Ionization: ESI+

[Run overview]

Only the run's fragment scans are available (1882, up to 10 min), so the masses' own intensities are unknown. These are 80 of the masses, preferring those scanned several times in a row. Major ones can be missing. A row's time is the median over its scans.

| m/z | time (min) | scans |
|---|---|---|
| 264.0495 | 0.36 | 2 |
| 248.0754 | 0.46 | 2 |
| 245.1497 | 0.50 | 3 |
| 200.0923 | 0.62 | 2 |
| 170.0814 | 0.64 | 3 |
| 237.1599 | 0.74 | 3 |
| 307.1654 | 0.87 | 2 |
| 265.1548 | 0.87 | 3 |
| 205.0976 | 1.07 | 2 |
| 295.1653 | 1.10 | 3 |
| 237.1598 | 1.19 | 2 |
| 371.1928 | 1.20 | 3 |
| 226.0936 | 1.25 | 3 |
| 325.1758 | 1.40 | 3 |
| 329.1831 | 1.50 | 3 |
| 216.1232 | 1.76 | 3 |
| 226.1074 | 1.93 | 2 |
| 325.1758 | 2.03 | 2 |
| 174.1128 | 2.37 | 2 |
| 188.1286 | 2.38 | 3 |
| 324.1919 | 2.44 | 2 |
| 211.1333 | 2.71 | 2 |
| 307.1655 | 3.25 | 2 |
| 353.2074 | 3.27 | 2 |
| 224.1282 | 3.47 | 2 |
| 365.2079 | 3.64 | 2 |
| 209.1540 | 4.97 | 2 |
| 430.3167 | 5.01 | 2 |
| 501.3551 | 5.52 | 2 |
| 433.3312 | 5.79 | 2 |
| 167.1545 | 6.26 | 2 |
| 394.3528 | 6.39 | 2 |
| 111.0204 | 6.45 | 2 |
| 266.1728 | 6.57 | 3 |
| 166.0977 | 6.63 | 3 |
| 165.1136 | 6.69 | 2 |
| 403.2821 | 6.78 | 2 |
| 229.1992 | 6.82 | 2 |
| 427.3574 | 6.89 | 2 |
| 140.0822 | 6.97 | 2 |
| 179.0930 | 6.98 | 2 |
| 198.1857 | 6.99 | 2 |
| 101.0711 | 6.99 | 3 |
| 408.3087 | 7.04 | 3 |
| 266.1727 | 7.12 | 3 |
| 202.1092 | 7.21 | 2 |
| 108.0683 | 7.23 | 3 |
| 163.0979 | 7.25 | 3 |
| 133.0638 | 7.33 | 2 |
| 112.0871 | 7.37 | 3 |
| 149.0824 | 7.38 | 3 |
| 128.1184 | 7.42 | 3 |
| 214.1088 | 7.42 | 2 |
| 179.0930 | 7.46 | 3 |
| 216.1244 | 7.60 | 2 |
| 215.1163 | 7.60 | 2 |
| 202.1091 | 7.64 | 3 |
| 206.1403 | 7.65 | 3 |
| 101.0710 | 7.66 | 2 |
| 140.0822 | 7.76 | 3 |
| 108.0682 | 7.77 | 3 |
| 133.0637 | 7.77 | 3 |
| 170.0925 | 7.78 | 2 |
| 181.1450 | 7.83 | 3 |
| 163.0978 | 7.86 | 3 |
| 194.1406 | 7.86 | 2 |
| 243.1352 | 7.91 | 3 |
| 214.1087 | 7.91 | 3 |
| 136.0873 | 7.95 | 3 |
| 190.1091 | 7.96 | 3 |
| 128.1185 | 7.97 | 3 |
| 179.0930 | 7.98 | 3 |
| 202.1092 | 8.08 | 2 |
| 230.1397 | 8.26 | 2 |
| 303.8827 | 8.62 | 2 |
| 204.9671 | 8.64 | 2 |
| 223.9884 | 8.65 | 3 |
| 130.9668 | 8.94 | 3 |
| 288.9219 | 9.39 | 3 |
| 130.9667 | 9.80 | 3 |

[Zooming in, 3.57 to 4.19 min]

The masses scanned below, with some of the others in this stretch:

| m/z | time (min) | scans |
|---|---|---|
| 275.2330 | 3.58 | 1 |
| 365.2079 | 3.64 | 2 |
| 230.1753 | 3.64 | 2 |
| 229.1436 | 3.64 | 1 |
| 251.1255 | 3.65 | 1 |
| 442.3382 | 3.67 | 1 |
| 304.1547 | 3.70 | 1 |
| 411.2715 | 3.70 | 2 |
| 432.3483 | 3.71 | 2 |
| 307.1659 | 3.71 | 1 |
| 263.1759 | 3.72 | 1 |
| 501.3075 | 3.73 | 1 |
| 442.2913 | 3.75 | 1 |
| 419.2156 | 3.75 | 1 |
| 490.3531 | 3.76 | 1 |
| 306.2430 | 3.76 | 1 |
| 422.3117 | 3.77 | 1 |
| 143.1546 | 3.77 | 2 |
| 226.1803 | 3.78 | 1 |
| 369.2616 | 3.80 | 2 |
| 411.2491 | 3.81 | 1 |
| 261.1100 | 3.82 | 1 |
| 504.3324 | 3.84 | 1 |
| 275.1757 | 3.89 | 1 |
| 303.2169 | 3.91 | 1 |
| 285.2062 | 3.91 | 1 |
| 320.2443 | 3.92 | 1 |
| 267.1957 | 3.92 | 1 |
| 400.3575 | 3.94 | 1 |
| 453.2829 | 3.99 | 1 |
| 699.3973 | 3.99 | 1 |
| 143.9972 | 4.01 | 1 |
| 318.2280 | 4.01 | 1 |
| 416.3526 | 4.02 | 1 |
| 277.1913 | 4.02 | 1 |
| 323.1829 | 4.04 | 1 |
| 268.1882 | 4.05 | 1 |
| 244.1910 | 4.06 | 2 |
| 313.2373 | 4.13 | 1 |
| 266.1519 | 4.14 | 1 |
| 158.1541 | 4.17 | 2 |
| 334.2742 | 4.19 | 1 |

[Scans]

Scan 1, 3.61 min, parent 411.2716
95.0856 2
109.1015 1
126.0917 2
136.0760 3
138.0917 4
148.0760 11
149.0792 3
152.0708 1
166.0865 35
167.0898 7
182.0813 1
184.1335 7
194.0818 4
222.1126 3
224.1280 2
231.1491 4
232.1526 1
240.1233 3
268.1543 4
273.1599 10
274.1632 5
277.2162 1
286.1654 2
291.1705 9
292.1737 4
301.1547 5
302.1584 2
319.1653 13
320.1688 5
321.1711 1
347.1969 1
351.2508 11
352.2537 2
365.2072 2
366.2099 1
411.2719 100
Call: Best ion formula, uncertain: C21H40NaO6+.

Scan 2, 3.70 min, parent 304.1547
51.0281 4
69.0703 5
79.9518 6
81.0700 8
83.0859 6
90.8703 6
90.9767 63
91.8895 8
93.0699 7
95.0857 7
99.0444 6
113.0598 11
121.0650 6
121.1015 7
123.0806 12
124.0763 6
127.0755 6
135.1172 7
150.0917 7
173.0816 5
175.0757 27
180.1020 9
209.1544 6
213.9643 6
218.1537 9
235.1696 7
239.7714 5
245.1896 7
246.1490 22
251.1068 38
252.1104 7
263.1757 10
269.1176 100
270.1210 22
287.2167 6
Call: Ion formula C17H22NO4+; adduct and structure open. Confidence 0.96.
Peaks: 69.0703 = C5H9+; 81.0700 = C6H9+; 83.0859 = C6H11+; 93.0699 = C7H9+; 95.0857 = C7H11+; 99.0444 = C5H7O2+; 113.0598 = C6H9O2+; 121.0650 = C8H9O+; 121.1015 = C9H13+; 123.0806 = C8H11O+; 127.0755 = C7H11O2+; 135.1172 = C10H15+; 150.0917 = C9H12NO+; 173.0816 = C8H13O4+; 175.0757 = C11H11O2+; 180.1020 = C10H14NO2+; 218.1537 = C14H20NO+ (C3H2O3 lost); 246.1490 = C15H20NO2+ (C2H2O2 lost); 251.1068 = C17H15O2+ (2 H2O + NH3 lost); 269.1176 = C17H17O3+ (H2O + NH3 lost)

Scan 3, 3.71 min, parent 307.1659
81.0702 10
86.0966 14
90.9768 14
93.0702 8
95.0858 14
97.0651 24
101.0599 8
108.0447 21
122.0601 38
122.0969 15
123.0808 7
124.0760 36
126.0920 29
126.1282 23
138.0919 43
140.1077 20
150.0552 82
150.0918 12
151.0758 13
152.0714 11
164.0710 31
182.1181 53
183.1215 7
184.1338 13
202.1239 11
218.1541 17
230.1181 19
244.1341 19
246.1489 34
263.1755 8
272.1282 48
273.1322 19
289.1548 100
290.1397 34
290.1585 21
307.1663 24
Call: Ion formula C16H23N2O4+; adduct and structure open. Confidence 0.98.
Peaks: 81.0702 = C6H9+; 86.0966 = C5H12N+; 93.0702 = C7H9+; 95.0858 = C7H11+; 97.0651 = C6H9O+; 101.0599 = C5H9O2+; 108.0447 = C6H6NO+; 122.0601 = C7H8NO+; 122.0969 = C8H12N+; 123.0808 = C8H11O+; 124.0760 = C7H10NO+; 126.0920 = C7H12NO+; 126.1282 = C8H16N+; 138.0919 = C8H12NO+; 140.1077 = C8H14NO+; 150.0552 = C8H8NO2+; 150.0918 = C9H12NO+; 151.0758 = C9H11O2+; 152.0714 = C8H10NO2+; 164.0710 = C9H10NO2+; 182.1181 = C10H16NO2+; 184.1338 = C10H18NO2+; 202.1239 = C13H16NO+; 218.1541 = C14H20NO+ (C2H3NO3 lost); 230.1181 = C14H16NO2+ (C2H7NO2 lost); 244.1341 = C15H18NO2+ (CH5NO2 lost); 246.1489 = C15H20NO2+ (CH3NO2 lost); 263.1755 = C15H23N2O2+ (CO2 lost); 272.1282 = C16H18NO3+ (H2O + NH3 lost); 289.1548 = C16H21N2O3+ (H2O lost); 290.1397 = C16H20NO4+ (NH3 lost); 307.1663 = precursor

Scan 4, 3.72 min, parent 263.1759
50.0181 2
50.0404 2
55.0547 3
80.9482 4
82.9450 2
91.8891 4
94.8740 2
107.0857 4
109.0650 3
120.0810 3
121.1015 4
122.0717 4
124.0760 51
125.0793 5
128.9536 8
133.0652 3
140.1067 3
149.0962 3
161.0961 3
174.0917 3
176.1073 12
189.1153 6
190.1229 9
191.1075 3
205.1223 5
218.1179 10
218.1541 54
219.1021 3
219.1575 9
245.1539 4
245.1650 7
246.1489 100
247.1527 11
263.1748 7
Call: Ion formula C15H23N2O2+; adduct and structure open. Confidence 1.00.
Peaks: 124.0760 = C7H10NO+; 176.1073 = C11H14NO+ (C4H9NO lost); 190.1229 = C12H16NO+ (C3H7NO lost); 205.1223 = C13H17O2+ (C2H6N2 lost); 218.1179 = C13H16NO2+ (C2H7N lost); 218.1541 = C14H20NO+ (CH3NO lost); 245.1650 = C15H21N2O+ (H2O lost); 246.1489 = C15H20NO2+ (NH3 lost); 263.1748 = precursor

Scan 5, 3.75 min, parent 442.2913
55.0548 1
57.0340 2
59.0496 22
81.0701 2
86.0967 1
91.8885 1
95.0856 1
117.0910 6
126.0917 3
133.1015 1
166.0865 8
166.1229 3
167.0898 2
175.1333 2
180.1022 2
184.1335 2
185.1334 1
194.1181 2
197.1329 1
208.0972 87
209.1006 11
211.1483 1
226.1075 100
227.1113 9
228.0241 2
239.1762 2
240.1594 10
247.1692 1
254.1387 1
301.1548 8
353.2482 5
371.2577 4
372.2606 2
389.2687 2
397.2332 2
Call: Fragments with one fitting formula: 117.0910 C6H13O2+, 59.0496 C3H7O+. Ranked ion formulas (unconfirmed): C22H40N3O6+, score 0.41.

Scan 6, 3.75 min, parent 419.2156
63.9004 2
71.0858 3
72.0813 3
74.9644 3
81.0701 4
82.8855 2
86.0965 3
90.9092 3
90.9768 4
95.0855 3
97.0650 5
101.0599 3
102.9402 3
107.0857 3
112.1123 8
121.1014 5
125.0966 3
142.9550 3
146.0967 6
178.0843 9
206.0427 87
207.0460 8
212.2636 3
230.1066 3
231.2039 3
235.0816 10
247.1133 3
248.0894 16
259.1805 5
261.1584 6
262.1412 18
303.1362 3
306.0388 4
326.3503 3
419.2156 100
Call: Fragments with one fitting formula: 146.0967 C10H12N+, 121.1014 C9H13+, 112.1123 C7H14N+, 97.0650 C6H9O+.

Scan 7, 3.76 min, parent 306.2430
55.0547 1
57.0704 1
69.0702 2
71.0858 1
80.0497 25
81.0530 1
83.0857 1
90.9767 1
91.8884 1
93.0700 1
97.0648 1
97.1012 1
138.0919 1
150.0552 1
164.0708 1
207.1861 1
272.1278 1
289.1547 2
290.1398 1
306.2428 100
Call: Ion formula C19H32NO2+; adduct and structure open. Confidence 1.00.
Peaks: 69.0702 = C5H9+; 80.0497 = C5H6N+; 83.0857 = C6H11+; 150.0552 = C8H8NO2+; 306.2428 = precursor

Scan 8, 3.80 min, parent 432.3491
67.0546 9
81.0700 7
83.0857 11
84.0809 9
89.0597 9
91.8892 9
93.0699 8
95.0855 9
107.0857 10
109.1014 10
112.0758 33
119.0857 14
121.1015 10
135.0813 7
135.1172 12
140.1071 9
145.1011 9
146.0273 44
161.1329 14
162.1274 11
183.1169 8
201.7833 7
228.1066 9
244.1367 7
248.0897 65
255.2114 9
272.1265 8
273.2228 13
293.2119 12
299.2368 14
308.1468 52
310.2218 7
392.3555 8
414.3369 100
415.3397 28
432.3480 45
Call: Best ion formula, uncertain: C27H46NO3+. Confidence 0.55.
Peaks: 67.0546 = C5H7+; 81.0700 = C6H9+; 83.0857 = C6H11+; 84.0809 = C5H10N+; 93.0699 = C7H9+; 95.0855 = C7H11+; 107.0857 = C8H11+; 109.1014 = C8H13+; 112.0758 = C6H10NO+; 119.0857 = C9H11+; 121.1015 = C9H13+; 135.0813 = C9H11O+; 135.1172 = C10H15+; 140.1071 = C8H14NO+; 145.1011 = C11H13+; 161.1329 = C12H17+; 162.1274 = C11H16N+; 183.1169 = C14H15+; 255.2114 = C19H27+; 273.2228 = C19H29O+; 293.2119 = C18H29O3+; 299.2368 = C21H31O+; 414.3369 = C27H44NO2+ (H2O lost); 432.3480 = precursor

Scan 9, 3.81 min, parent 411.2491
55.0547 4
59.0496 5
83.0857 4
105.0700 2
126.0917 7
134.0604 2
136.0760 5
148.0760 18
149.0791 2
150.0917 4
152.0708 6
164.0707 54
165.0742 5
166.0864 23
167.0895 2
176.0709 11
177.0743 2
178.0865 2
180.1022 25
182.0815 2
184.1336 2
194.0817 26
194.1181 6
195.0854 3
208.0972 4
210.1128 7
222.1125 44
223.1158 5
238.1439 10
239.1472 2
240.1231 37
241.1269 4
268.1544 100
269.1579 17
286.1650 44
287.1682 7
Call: Likely formula C21H34N2O6 ([M+H]+, ion C21H35N2O6+). Confidence 0.91.
Peaks: 59.0496 = C3H7O+; 83.0857 = C6H11+; 126.0917 = C7H12NO+; 136.0760 = C8H10NO+; 148.0760 = C9H10NO+; 152.0708 = C8H10NO2+; 164.0707 = C9H10NO2+; 166.0864 = C9H12NO2+; 176.0709 = C10H10NO2+; 180.1022 = C10H14NO2+; 194.0817 = C10H12NO3+; 194.1181 = C11H16NO2+; 210.1128 = C11H16NO3+; 222.1125 = C12H16NO3+; 238.1439 = C13H20NO3+; 240.1231 = C12H18NO4+; 268.1544 = C14H22NO4+; 286.1650 = C14H24NO5+

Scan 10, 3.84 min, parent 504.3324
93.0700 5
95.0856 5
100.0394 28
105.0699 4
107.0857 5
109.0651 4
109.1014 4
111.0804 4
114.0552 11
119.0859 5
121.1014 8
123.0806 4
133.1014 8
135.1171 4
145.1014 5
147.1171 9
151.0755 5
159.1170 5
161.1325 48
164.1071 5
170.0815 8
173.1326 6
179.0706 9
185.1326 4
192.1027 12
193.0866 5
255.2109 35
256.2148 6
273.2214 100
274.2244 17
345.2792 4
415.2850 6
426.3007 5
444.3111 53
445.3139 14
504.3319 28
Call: Likely formula C29H45NO6 ([M+H]+, ion C29H46NO6+). Confidence 0.94. Likely class: Steroids and steroid derivatives.
Peaks: 93.0700 = C7H9+; 95.0856 = C7H11+; 100.0394 = C4H6NO2+; 107.0857 = C8H11+; 109.0651 = C7H9O+; 111.0804 = C7H11O+; 114.0552 = C5H8NO2+; 119.0859 = C9H11+; 121.1014 = C9H13+; 123.0806 = C8H11O+; 133.1014 = C10H13+; 145.1014 = C11H13+; 147.1171 = C11H15+; 151.0755 = C9H11O2+; 159.1170 = C12H15+; 161.1325 = C12H17+; 164.1071 = C10H14NO+; 170.0815 = C8H12NO3+; 173.1326 = C13H17+; 179.0706 = C10H11O3+; 192.1027 = C11H14NO2+; 193.0866 = C11H13O3+; 255.2109 = C19H27+; 273.2214 = C19H29O+; 415.2850 = C26H39O4+ (C3H7NO2 lost); 426.3007 = C27H40NO3+ (C2H6O3 lost); 444.3111 = C27H42NO4+ (C2H4O2 lost); 504.3319 = precursor
Chance of each structure for C29H45NO6 [M+H]+: CC(=O)OC1CC(C(=O)O)CNC12OC1CC3C4CCC5CC(O)CCC5(C)C4CCC3(C)C1C2C (in silico): 11%; something else: 89%

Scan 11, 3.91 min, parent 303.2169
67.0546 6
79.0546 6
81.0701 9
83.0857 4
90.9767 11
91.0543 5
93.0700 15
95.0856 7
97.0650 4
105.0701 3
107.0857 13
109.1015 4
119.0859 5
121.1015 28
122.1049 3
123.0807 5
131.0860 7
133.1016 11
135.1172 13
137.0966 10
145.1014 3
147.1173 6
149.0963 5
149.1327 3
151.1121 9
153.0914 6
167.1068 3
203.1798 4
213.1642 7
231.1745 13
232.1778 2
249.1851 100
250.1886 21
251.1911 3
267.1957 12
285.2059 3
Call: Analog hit: 13,14-dihydro Prostaglandin F1-alpha | CCCCCC(O)CCC1C(O)CC(O)C1CCCCCCC(=O)O | [M+H]+ | delta -56.0626 | -C4H8. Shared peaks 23, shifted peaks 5. Likely C16H30O5, observed as [M+H]+. The scaffold is a hypothesis.
Peaks: 67.0546 = C5H7+; 79.0546 = C6H7+; 81.0701 = C6H9+; 83.0857 = C6H11+; 91.0543 = C7H7+; 93.0700 = C7H9+; 95.0856 = C7H11+; 105.0701 = C8H9+; 107.0857 = C8H11+; 109.1015 = C8H13+; 119.0859 = C9H11+; 121.1015 = C9H13+; 131.0860 = C10H11+; 133.1016 = C10H13+; 135.1172 = C10H15+; 145.1014 = C11H13+; 147.1173 = C11H15+; 149.1327 = C11H17+; 213.1642 = C16H21+; 231.1745 = C16H23O+; 249.1851 = C16H25O2+ (3 H2O lost); 267.1957 = C16H27O3+ (2 H2O lost)

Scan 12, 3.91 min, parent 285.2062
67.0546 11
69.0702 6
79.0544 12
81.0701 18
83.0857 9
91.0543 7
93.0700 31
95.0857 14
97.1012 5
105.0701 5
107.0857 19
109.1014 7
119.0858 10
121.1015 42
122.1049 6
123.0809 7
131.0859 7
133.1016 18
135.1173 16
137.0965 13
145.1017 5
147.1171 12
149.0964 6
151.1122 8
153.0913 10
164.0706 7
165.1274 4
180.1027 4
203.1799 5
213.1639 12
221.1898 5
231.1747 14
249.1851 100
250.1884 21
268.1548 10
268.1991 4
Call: Comes out with scan 11, and together they fit one molecule, C16H30O5, as [M+H]+ there and [M+H-H2O]+ here. So this ion is probably C16H29O4+.
Peaks: 67.0546 = C5H7+; 69.0702 = C5H9+; 79.0544 = C6H7+; 81.0701 = C6H9+; 83.0857 = C6H11+; 91.0543 = C7H7+; 93.0700 = C7H9+; 95.0857 = C7H11+; 97.1012 = C7H13+; 105.0701 = C8H9+; 107.0857 = C8H11+; 109.1014 = C8H13+; 119.0858 = C9H11+; 121.1015 = C9H13+; 123.0809 = C8H11O+; 131.0859 = C10H11+; 133.1016 = C10H13+; 135.1173 = C10H15+; 137.0965 = C9H13O+; 145.1017 = C11H13+; 147.1171 = C11H15+; 149.0964 = C10H13O+; 151.1122 = C10H15O+; 153.0913 = C9H13O2+; 203.1799 = C15H23+; 213.1639 = C16H21+; 221.1898 = C15H25O+ (CH2O2 + H2O lost); 231.1747 = C16H23O+ (3 H2O lost); 249.1851 = C16H25O2+ (2 H2O lost)

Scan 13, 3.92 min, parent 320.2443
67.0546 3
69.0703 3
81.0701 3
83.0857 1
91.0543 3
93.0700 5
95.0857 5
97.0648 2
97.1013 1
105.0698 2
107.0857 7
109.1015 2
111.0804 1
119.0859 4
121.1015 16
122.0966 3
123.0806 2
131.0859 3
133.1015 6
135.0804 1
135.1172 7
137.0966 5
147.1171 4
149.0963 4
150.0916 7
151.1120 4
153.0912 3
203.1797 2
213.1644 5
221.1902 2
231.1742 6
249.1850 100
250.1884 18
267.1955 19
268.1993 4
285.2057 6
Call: Comes out with scan 11, and the two masses fit one molecule, C16H30O5, as [M+H]+ there and [M+NH4]+ here. The ion is then C16H34NO5+.
Peaks: 93.0700 = C7H9+; 95.0857 = C7H11+; 107.0857 = C8H11+; 119.0859 = C9H11+; 121.1015 = C9H13+; 133.1015 = C10H13+; 135.1172 = C10H15+; 137.0966 = C9H13O+; 147.1171 = C11H15+; 150.0916 = C9H12NO+; 231.1742 = C16H23O+; 249.1850 = C16H25O2+; 267.1955 = C16H27O3+ (2 H2O + NH3 lost); 285.2057 = C16H29O4+ (H2O + NH3 lost)

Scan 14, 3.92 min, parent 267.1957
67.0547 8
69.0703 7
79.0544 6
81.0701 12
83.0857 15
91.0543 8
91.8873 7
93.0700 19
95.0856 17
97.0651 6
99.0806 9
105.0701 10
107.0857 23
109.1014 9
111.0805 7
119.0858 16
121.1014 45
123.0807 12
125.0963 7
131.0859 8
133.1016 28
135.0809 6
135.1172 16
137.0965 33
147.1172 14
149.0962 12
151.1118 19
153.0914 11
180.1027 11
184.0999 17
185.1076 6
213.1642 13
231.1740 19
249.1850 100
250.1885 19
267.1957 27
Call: Appears at about the same time as scan 11, and the two masses fit one molecule, C16H30O5, as [M+H]+ there and [M+H-2H2O]+ here. So this ion is probably C16H27O3+.
Peaks: 67.0547 = C5H7+; 69.0703 = C5H9+; 79.0544 = C6H7+; 81.0701 = C6H9+; 83.0857 = C6H11+; 91.0543 = C7H7+; 93.0700 = C7H9+; 95.0856 = C7H11+; 97.0651 = C6H9O+; 99.0806 = C6H11O+; 105.0701 = C8H9+; 107.0857 = C8H11+; 109.1014 = C8H13+; 111.0805 = C7H11O+; 119.0858 = C9H11+; 121.1014 = C9H13+; 123.0807 = C8H11O+; 125.0963 = C8H13O+; 131.0859 = C10H11+; 133.1016 = C10H13+; 135.0809 = C9H11O+; 135.1172 = C10H15+; 137.0965 = C9H13O+; 147.1172 = C11H15+; 149.0962 = C10H13O+; 151.1118 = C10H15O+; 213.1642 = C16H21+ (3 H2O lost); 231.1740 = C16H23O+ (2 H2O lost); 249.1850 = C16H25O2+ (H2O lost); 267.1957 = precursor

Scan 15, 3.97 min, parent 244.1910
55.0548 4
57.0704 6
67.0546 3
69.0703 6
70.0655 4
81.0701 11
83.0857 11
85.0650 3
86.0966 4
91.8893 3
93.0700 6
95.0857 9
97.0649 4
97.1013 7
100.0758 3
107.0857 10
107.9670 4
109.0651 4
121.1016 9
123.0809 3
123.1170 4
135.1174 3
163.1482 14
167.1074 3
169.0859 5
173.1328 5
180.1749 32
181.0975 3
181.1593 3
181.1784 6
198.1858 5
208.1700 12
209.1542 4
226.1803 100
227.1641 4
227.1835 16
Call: Likely formula C13H25NO3 ([M+H]+, ion C13H26NO3+). Confidence 0.95. Likely class: Fatty Acyls.
Peaks: 57.0704 = C4H9+; 69.0703 = C5H9+; 81.0701 = C6H9+; 83.0857 = C6H11+; 86.0966 = C5H12N+; 93.0700 = C7H9+; 95.0857 = C7H11+; 97.1013 = C7H13+; 107.0857 = C8H11+; 109.0651 = C7H9O+; 121.1016 = C9H13+; 163.1482 = C12H19+; 173.1328 = C13H17+; 180.1749 = C12H22N+ (CH2O2 + H2O lost); 198.1858 = C12H24NO+ (CH2O2 lost); 208.1700 = C13H22NO+ (2 H2O lost); 226.1803 = C13H24NO2+ (H2O lost)
Chance of each structure for C13H25NO3 [M+H]+: 13-amino-13-oxotridecanoic acid, NC(=O)CCCCCCCCCCCC(=O)O (in silico): 21%; something else: 79%

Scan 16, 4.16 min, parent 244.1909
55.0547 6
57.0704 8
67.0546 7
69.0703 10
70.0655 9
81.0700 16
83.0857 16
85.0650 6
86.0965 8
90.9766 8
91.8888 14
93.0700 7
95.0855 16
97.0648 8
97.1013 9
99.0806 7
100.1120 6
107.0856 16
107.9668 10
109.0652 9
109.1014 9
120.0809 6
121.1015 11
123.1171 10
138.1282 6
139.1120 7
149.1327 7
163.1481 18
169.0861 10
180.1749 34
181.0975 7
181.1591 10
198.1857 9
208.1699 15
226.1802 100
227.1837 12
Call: Likely formula C13H25NO3 ([M+H]+, ion C13H26NO3+). Confidence 0.93. Likely class: Fatty Acyls.
Peaks: 55.0547 = C4H7+; 57.0704 = C4H9+; 67.0546 = C5H7+; 69.0703 = C5H9+; 70.0655 = C4H8N+; 81.0700 = C6H9+; 83.0857 = C6H11+; 85.0650 = C5H9O+; 86.0965 = C5H12N+; 93.0700 = C7H9+; 95.0855 = C7H11+; 97.0648 = C6H9O+; 97.1013 = C7H13+; 99.0806 = C6H11O+; 100.1120 = C6H14N+; 107.0856 = C8H11+; 109.0652 = C7H9O+; 109.1014 = C8H13+; 120.0809 = C8H10N+; 121.1015 = C9H13+; 123.1171 = C9H15+; 138.1282 = C9H16N+; 139.1120 = C9H15O+; 149.1327 = C11H17+; 163.1481 = C12H19+; 180.1749 = C12H22N+ (CH2O2 + H2O lost); 181.1591 = C12H21O+ (CH5NO2 lost); 198.1857 = C12H24NO+ (CH2O2 lost); 208.1699 = C13H22NO+ (2 H2O lost); 226.1802 = C13H24NO2+ (H2O lost)
Chance of each structure for C13H25NO3 [M+H]+: 13-amino-13-oxotridecanoic acid, NC(=O)CCCCCCCCCCCC(=O)O (in silico): 21%; something else: 79%

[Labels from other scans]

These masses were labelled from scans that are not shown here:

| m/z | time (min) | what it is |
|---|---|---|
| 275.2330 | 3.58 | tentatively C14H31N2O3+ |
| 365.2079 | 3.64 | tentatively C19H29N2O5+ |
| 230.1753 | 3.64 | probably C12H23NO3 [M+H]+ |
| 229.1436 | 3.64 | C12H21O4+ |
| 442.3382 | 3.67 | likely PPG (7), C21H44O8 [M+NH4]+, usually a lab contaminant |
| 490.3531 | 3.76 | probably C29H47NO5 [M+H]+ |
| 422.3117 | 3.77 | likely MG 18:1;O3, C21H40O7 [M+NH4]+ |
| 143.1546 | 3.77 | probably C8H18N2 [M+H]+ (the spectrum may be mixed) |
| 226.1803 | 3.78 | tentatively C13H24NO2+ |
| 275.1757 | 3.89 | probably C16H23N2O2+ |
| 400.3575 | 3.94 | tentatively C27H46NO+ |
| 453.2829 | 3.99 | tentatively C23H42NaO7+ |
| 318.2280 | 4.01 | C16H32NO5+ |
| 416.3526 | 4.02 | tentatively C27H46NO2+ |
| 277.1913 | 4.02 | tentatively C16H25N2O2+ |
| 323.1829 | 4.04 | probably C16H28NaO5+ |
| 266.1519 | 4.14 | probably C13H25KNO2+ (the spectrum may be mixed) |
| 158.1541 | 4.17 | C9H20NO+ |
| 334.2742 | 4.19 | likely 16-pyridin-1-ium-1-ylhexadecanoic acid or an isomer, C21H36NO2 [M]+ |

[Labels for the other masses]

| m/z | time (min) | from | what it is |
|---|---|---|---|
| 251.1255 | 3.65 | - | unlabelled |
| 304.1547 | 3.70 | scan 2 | C17H22NO4+ |
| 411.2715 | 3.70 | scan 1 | tentatively C21H40NaO6+ |
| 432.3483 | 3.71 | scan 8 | tentatively C27H46NO3+ |
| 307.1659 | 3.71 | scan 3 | C16H23N2O4+ |
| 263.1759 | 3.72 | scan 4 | C15H23N2O2+ |
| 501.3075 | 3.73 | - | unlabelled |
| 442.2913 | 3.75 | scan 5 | unlabelled |
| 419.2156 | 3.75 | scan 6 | unlabelled |
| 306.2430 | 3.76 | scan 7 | C19H32NO2+ |
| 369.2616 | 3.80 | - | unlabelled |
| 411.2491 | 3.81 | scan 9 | probably C21H34N2O6 [M+H]+ |
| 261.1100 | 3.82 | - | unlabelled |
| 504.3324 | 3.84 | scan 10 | probably C29H45NO6 [M+H]+ |
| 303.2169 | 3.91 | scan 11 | probably C16H30O5 [M+H]+ |
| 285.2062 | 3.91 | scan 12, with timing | probably [M+H-H2O]+ of the molecule that gives 303.2169 (C16H30O5) |
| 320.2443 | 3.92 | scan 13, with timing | probably [M+NH4]+ of the molecule that gives 303.2169 (C16H30O5) |
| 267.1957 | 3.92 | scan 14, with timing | probably [M+H-2H2O]+ of the molecule that gives 303.2169 (C16H30O5) |
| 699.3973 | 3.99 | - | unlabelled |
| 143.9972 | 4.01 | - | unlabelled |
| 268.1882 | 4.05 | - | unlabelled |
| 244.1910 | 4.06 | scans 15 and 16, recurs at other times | probably C13H25NO3 [M+H]+ (perhaps background, or a peak's tail) |
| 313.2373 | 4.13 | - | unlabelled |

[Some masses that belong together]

- At 3.91 min, 4 masses probably come from one molecule, C16H30O5: 303.2169 [M+H]+, 320.2443 [M+NH4]+, 285.2062 [M+H-H2O]+ and 267.1957 [M+H-2H2O]+.